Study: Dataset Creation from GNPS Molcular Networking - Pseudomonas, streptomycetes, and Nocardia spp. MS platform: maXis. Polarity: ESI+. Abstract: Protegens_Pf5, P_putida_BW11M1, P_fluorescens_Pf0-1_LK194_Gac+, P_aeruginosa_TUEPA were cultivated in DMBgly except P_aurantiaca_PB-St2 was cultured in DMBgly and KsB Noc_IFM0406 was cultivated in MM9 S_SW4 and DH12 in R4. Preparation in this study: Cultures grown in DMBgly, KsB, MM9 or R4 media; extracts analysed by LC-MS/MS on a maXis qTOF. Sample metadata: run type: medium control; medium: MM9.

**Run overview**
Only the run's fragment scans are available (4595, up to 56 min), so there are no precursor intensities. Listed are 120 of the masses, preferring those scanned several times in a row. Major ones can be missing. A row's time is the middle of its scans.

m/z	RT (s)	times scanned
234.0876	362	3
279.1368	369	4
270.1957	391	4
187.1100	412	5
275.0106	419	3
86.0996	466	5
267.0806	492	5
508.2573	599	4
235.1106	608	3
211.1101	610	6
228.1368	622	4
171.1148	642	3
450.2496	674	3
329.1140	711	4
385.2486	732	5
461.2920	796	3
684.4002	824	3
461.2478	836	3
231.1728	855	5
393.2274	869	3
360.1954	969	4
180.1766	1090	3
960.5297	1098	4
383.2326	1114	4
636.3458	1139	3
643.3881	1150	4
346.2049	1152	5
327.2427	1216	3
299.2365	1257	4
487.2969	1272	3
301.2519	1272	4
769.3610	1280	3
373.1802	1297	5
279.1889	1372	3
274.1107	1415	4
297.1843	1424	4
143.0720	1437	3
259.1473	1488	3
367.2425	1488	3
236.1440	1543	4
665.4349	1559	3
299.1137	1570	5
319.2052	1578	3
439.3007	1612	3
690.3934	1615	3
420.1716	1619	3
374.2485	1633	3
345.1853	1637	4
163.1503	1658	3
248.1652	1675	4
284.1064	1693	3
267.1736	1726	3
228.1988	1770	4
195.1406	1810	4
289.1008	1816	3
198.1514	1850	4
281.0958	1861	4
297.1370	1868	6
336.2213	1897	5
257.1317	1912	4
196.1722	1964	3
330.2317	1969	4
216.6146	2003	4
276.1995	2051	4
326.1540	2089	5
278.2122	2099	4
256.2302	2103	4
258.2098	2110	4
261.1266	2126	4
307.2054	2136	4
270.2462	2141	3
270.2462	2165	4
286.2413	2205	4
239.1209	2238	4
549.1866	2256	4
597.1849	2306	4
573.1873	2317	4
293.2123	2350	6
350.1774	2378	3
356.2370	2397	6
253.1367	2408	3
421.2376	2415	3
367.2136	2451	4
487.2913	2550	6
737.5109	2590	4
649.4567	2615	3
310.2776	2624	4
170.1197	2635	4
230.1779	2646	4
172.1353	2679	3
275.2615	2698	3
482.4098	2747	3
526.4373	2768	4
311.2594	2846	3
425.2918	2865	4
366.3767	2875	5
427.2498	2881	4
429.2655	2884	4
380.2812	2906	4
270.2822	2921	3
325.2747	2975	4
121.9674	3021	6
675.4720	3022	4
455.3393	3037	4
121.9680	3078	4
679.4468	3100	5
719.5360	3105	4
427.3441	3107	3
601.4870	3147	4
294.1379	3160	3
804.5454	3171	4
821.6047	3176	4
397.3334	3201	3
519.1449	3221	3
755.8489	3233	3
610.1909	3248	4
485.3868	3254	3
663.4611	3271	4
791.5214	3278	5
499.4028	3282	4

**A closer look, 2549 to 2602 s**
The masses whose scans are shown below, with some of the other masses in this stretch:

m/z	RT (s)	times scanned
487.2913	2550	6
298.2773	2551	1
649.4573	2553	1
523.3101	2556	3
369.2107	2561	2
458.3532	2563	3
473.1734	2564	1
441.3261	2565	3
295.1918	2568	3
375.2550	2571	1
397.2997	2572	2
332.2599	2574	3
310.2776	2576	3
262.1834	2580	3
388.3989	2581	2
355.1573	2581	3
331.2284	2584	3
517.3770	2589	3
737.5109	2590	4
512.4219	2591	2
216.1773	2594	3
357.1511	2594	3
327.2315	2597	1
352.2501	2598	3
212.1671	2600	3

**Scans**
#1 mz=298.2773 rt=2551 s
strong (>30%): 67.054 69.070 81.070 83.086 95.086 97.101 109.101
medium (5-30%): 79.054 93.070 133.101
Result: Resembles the [M+H]+ spectrum of FA 18:2 (m/z 281.2475); the precursor differs by +H3N. That gives C18H36NO2+. Suggests ammonia added, most simply the ammonium adduct of the same compound. Treat the relationship as a lead only.
Peaks:
  67.054 = C5H7+
  69.070 = C5H9+
  79.054 = C6H7+
  81.070 = C6H9+
  83.086 = C6H11+
  93.070 = C7H9+
  95.086 = C7H11+
  97.101 = C7H13+
  109.101 = C8H13+
  133.101 = C10H13+

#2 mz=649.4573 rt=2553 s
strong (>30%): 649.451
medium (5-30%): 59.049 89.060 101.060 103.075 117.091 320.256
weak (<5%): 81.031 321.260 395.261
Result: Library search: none. No confident formula. Small ions: 117.091 C6H13O2+, 101.060 C5H9O2+, 89.060 C4H9O2+, 59.049 C3H7O+. Possible markers: 89.060 (polyethylene glycol unit).

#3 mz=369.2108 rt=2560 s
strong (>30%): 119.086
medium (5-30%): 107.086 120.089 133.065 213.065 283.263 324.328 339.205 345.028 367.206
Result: Best ion formula, uncertain: C23H29O4+. (p = 0.57).
Peaks:
  107.086 = C8H11+
  119.086 = C9H11+
  133.065 = C9H9O+

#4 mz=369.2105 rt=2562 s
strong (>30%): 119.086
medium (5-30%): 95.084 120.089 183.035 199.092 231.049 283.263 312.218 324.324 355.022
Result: Best ion formula, uncertain: C23H29O4+. (p = 0.58).
Peaks:
  119.086 = C9H11+

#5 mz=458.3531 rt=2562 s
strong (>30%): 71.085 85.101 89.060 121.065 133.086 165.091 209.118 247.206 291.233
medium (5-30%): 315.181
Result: [M+NH4]+ of C25H44O6; a weak lead is CCCCCCCCCc1ccc(OCCOCCOCCOCCOCCO)cc1 or something close to it. (p = 0.51).
Ranked candidates for C25H44O6 [M+NH4]+:
  CCCCCCCCCc1ccc(OCCOCCOCCOCCOCCO)cc1 16%
  CCCCCCC(C)(C)c1ccc(OCCOCCOCCOCCOCCO)cc1 13%
  something else 71%
Peaks:
  71.085 = C5H11+
  85.101 = C6H13+
  121.065 = C8H9O+
  165.091 = C10H13O2+
  209.118 = C12H17O3+
  247.206 = C17H27O+
  315.181 = C16H27O6+

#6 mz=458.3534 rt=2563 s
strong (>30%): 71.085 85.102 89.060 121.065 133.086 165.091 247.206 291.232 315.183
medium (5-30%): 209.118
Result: [M+NH4]+ of C25H44O6; a weak lead is CCCCCCCCCc1ccc(OCCOCCOCCOCCOCCO)cc1 or something close to it. (p = 0.51).
Ranked candidates for C25H44O6 [M+NH4]+:
  CCCCCCCCCc1ccc(OCCOCCOCCOCCOCCO)cc1 17%
  CCCCCCC(C)(C)c1ccc(OCCOCCOCCOCCOCCO)cc1 13%
  something else 70%
Peaks:
  71.085 = C5H11+
  85.102 = C6H13+
  121.065 = C8H9O+
  165.091 = C10H13O2+
  209.118 = C12H17O3+
  247.206 = C17H27O+

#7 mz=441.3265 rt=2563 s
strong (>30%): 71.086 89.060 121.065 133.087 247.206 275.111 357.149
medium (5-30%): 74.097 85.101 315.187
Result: Appears at about the same time as scan 5, and together they fit one molecule, C25H44O6, as [M+NH4]+ there and [M+H]+ here. Without that clue: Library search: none. No confident formula. Small ions: 121.065 C8H9O+, 89.060 C4H9O2+, 85.101 C6H13+, 74.097 C4H12N+, 71.086 C5H11+. Possible markers: 89.060 (polyethylene glycol unit).

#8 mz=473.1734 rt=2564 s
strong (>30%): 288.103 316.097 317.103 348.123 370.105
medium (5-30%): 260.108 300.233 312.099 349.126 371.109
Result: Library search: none. No confident formula.

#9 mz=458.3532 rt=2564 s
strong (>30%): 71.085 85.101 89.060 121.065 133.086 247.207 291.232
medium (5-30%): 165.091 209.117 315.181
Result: [M+NH4]+ of C25H44O6; a weak lead is CCCCCCCCCc1ccc(OCCOCCOCCOCCOCCO)cc1 or something close to it. (p = 0.51).
Ranked candidates for C25H44O6 [M+NH4]+:
  CCCCCCCCCc1ccc(OCCOCCOCCOCCOCCO)cc1 17%
  CCCCCCC(C)(C)c1ccc(OCCOCCOCCOCCOCCO)cc1 13%
  something else 70%
Peaks:
  71.085 = C5H11+
  85.101 = C6H13+
  121.065 = C8H9O+
  165.091 = C10H13O2+
  209.117 = C12H17O3+
  247.207 = C17H27O+
  315.181 = C16H27O6+

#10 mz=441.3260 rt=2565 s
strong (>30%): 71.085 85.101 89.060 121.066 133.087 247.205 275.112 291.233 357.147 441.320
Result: Elutes with scan 5, and together they fit one molecule, C25H44O6, as [M+NH4]+ there and [M+H]+ here. From this scan alone: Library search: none. No confident formula. Small ions: 89.060 C4H9O2+, 85.101 C6H13+, 71.085 C5H11+. Possible markers: 89.060 (polyethylene glycol unit).

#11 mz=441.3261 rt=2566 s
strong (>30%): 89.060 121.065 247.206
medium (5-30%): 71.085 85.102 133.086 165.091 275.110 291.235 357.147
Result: Appears at about the same time as scan 5, and together they fit one molecule, C25H44O6, as [M+NH4]+ there and [M+H]+ here. [M+H]+ of C25H44O6; a weak lead is CCCCCCCCCc1ccc(OCCOCCOCCOCCOCCO)cc1 or something close to it. (p = 0.51).
Ranked candidates for C25H44O6 [M+H]+:
  CCCCCCCCCc1ccc(OCCOCCOCCOCCOCCO)cc1 27%
  CCCCCCC(C)(C)c1ccc(OCCOCCOCCOCCOCCO)cc1 14%
  something else 59%
Peaks:
  71.085 = C5H11+
  85.102 = C6H13+
  121.065 = C8H9O+
  165.091 = C10H13O2+
  247.206 = C17H27O+

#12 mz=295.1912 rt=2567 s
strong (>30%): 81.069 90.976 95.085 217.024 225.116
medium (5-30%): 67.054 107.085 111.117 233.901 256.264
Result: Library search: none. No confident formula. Small ions: 111.117 C8H15+, 107.085 C8H11+, 95.085 C7H11+, 67.054 C5H7+.

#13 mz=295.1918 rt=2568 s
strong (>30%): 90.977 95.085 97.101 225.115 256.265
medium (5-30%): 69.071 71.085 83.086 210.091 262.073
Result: Best ion formula, uncertain: C17H27O4+. This scan alone may not settle the call. Much of the strong signal is not assigned to this ion.

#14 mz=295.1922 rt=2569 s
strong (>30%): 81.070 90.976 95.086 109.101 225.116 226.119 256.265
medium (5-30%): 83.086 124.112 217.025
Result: Best ion formula, uncertain: C17H27O4+. This scan alone may not settle the call. Much of the strong signal is not assigned to this ion.

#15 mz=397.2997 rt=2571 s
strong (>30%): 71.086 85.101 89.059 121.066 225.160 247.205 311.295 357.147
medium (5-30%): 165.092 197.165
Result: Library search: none. No confident formula. Losses from the precursor: C3H2O3 to 311.295. Small ions: 121.066 C8H9O+, 89.059 C4H9O2+, 85.101 C6H13+, 71.086 C5H11+. Possible markers: 89.059 (polyethylene glycol unit).

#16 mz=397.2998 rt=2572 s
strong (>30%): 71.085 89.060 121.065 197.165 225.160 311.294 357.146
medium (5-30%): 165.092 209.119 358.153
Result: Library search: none. No confident formula. Small ions: 165.092 C10H13O2+, 121.065 C8H9O+, 89.060 C4H9O2+, 71.085 C5H11+. Possible markers: 89.060 (polyethylene glycol unit).

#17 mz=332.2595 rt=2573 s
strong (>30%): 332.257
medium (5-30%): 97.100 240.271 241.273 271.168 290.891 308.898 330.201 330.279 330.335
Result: Composition C19H35NNaO2+; not identified further. This ion alone may not settle the call.

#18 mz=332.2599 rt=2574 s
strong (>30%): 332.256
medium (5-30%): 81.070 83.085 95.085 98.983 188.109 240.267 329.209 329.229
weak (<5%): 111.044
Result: Composition C19H35NNaO2+; not identified further. This ion alone may not settle the call.

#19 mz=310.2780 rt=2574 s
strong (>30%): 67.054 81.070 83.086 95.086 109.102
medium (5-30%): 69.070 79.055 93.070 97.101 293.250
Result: Ion C19H36NO2+, likely [M+NH4]+ of C19H32O2; structure open. (p = 0.84).
Peaks:
  67.054 = C5H7+
  69.070 = C5H9+
  79.055 = C6H7+
  81.070 = C6H9+
  83.086 = C6H11+
  93.070 = C7H9+
  95.086 = C7H11+
  97.101 = C7H13+
  109.102 = C8H13+

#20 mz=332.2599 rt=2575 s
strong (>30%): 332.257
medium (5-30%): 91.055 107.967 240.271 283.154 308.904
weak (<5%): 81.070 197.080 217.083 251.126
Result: Composition C19H35NNaO2+; not identified further. This ion alone may not settle the call.

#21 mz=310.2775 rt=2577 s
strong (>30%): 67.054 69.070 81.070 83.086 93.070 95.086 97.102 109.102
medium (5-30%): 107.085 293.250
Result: Composition C19H36NO2+; not identified further. (p = 1.00).
Peaks:
  67.054 = C5H7+
  69.070 = C5H9+
  81.070 = C6H9+
  83.086 = C6H11+
  93.070 = C7H9+
  95.086 = C7H11+
  97.102 = C7H13+
  107.085 = C8H11+
  109.102 = C8H13+

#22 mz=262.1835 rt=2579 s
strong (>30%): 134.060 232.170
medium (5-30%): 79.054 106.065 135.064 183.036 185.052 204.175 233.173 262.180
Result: Best ion formula, uncertain: C16H24NO2+. (p = 0.51).
Peaks:
  79.054 = C6H7+
  106.065 = C7H8N+
  134.060 = C8H8NO+
  204.175 = C14H22N+ (C2H2O2 lost)
  232.170 = C15H22NO+ (CH2O lost)
  262.180 = precursor

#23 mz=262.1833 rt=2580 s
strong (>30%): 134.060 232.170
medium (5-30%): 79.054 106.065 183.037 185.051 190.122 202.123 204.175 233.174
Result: Best ion formula, uncertain: C16H24NO2+. (p = 0.51).
Peaks:
  79.054 = C6H7+
  106.065 = C7H8N+
  134.060 = C8H8NO+
  190.122 = C12H16NO+ (C4H8O lost)
  202.123 = C13H16NO+ (C3H8O lost)
  204.175 = C14H22N+ (C2H2O2 lost)
  232.170 = C15H22NO+ (CH2O lost)

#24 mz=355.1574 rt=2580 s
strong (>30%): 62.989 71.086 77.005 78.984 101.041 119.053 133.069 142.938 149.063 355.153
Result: Best ion formula, uncertain: C21H23O5+. This spectrum alone may not be enough to confirm it. Much of the strong signal is not assigned to this ion.

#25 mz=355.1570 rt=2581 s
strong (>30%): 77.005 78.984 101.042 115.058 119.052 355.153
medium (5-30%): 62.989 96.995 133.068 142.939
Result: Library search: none. No confident formula.

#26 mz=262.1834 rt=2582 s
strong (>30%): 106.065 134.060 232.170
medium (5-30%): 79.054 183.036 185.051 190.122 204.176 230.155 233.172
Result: Best ion formula, uncertain: C16H24NO2+. (p = 0.51).
Peaks:
  79.054 = C6H7+
  106.065 = C7H8N+
  134.060 = C8H8NO+
  190.122 = C12H16NO+ (C4H8O lost)
  230.155 = C15H20NO+ (CH4O lost)
  232.170 = C15H22NO+ (CH2O lost)

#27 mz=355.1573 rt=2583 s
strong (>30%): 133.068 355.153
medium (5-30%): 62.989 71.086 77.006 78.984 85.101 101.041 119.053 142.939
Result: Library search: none. No confident formula. Small ions: 85.101 C6H13+, 71.086 C5H11+.

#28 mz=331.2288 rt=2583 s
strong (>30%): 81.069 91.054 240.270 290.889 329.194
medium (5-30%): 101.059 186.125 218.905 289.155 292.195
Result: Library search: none. No confident formula. Small ions: 91.054 C7H7+, 81.069 C6H9+. Possible markers: 91.054 (benzyl or tropylium).

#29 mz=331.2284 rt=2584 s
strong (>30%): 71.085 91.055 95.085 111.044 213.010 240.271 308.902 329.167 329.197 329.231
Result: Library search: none. No confident formula. Small ions: 95.085 C7H11+, 91.055 C7H7+, 71.085 C5H11+. Possible markers: 91.055 (benzyl or tropylium).

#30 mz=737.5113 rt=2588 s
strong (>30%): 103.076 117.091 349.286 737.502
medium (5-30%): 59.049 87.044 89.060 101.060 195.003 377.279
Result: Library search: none. No confident formula. Small ions: 117.091 C6H13O2+, 103.076 C5H11O2+, 101.060 C5H9O2+, 89.060 C4H9O2+, 87.044 C4H7O2+, 59.049 C3H7O+. Possible markers: 89.060 (polyethylene glycol unit).

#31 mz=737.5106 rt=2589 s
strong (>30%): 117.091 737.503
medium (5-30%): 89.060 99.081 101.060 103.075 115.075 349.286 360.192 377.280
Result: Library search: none. No confident formula. Small ions: 117.091 C6H13O2+, 115.075 C6H11O2+, 103.075 C5H11O2+, 101.060 C5H9O2+, 99.081 C6H11O+, 89.060 C4H9O2+. Possible markers: 89.060 (polyethylene glycol unit).

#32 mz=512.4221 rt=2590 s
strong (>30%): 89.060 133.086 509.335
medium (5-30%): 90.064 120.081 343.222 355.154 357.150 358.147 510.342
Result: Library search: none. No confident formula. Small ions: 133.086 C6H13O3+, 120.081 C8H10N+, 89.060 C4H9O2+. Possible markers: 133.086 (polyethylene glycol unit), 120.081 (phenylalanine immonium), 89.060 (polyethylene glycol unit).

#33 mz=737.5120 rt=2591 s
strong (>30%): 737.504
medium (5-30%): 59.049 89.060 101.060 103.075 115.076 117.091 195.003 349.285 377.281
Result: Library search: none. No confident formula. Small ions: 117.091 C6H13O2+, 115.076 C6H11O2+, 103.075 C5H11O2+, 101.060 C5H9O2+, 89.060 C4H9O2+, 59.049 C3H7O+. Possible markers: 89.060 (polyethylene glycol unit).

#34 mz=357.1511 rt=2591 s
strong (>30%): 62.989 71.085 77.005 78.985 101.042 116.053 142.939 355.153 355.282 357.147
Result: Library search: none. No confident formula. Small ions: 71.085 C5H11+.

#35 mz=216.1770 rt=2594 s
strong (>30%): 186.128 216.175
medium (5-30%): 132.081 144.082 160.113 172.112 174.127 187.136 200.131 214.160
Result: Ion C15H22N+, likely [M+H]+ of C15H21N; structure open. (p = 0.92).
Peaks:
  132.081 = C9H10N+ (C6H12 lost)
  144.082 = C10H10N+ (C5H12 lost)
  160.113 = C11H14N+ (C4H8 lost)
  172.112 = C12H14N+ (C3H8 lost)
  174.127 = C12H16N+ (C3H6 lost)
  186.128 = C13H16N+ (C2H6 lost)
  187.136 = C13H17N+•
  216.175 = precursor

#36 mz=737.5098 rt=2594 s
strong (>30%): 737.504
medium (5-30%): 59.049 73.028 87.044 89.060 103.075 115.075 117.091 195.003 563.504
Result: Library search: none. No confident formula. Small ions: 117.091 C6H13O2+, 103.075 C5H11O2+, 89.060 C4H9O2+, 87.044 C4H7O2+, 59.049 C3H7O+. Possible markers: 89.060 (polyethylene glycol unit).

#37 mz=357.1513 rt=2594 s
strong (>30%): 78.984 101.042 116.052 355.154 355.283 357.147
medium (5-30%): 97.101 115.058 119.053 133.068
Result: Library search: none. No confident formula. Small ions: 97.101 C7H13+.

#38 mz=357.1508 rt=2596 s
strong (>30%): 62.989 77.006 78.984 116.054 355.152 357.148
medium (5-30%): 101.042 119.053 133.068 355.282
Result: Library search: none. No confident formula.

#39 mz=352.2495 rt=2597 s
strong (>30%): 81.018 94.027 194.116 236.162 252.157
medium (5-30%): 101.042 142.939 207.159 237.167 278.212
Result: Best ion formula, uncertain: C18H35NNaO4+. (p = 0.57).
Peaks:
  94.027 = C3H5NNaO+
  194.116 = C9H17NNaO2+
  207.159 = C10H23O4+
  236.162 = C12H23NNaO2+
  252.157 = C12H23NNaO3+
  278.212 = C17H28NO2+

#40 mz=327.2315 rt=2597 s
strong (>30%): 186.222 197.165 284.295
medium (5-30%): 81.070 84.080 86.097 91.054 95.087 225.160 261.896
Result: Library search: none. No confident formula. Small ions: 91.054 C7H7+, 86.097 C5H12N+, 84.080 C5H10N+, 81.070 C6H9+. Possible markers: 91.054 (benzyl or tropylium), 86.097 (leucine or isoleucine immonium), 84.080 (lysine or pipecolate immonium).

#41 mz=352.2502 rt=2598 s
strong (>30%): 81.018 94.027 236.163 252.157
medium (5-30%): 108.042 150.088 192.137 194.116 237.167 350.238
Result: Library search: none. No confident formula.

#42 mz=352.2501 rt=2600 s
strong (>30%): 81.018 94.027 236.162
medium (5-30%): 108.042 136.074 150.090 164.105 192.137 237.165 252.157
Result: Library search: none. No confident formula.

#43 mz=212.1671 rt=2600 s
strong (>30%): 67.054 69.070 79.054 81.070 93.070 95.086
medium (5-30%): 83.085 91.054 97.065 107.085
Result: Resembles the [M+H-H2O]+ spectrum of Dodecanedioic acid (O=C(O)CCCCCCCCCCC(=O)O, m/z 213.1485); the precursor differs by +HN -O. That gives C12H22NO2+. Treat the relationship as a lead only.
Peaks:
  67.054 = C5H7+
  69.070 = C5H9+
  79.054 = C6H7+
  81.070 = C6H9+
  83.085 = C6H11+
  91.054 = C7H7+
  93.070 = C7H9+
  95.086 = C7H11+
  97.065 = C6H9O+
  107.085 = C8H11+

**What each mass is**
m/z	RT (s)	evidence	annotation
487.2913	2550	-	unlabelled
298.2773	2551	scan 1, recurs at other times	C18H36NO2+ (perhaps background, or a peak's tail)
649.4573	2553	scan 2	unlabelled
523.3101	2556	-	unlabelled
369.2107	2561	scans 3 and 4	tentatively C23H29O4+
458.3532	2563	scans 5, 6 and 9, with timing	probably [M+NH4]+ of the molecule that gives 441.3261 (tentatively CCCCCCCCCc1ccc(OCCOCCOCCOCCOCCO)cc1 or an isomer), usually a lab contaminant
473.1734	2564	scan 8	unlabelled
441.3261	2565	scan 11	tentatively CCCCCCCCCc1ccc(OCCOCCOCCOCCOCCO)cc1 or an isomer, C25H44O6 [M+H]+, usually a lab contaminant
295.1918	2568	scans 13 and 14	tentatively C17H27O4+ (the spectrum may be mixed)
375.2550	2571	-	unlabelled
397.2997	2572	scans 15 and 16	unlabelled
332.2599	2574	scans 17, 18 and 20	probably C19H35NNaO2+
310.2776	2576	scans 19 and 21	probably C19H32O2 [M+NH4]+
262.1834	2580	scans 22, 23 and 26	tentatively C16H24NO2+
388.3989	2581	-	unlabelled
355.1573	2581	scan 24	tentatively C21H23O5+ (the spectrum may be mixed)
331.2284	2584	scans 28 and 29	unlabelled
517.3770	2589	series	probably an ethoxylated polymer, in a series 44.026 Da apart in neutral mass
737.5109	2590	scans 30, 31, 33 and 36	unlabelled
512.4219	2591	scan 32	unlabelled
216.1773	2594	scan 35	probably C15H21N [M+H]+
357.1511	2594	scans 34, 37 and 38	unlabelled
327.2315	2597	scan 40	unlabelled
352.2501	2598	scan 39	tentatively C18H35NNaO4+
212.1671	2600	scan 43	C12H22NO2+

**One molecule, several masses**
- At 2565 s, 2 masses probably come from one molecule, tentatively CCCCCCCCCc1ccc(OCCOCCOCCOCCOCCO)cc1 or an isomer (C25H44O6), usually a lab contaminant: 441.3261 [M+H]+ and 458.3532 [M+NH4]+.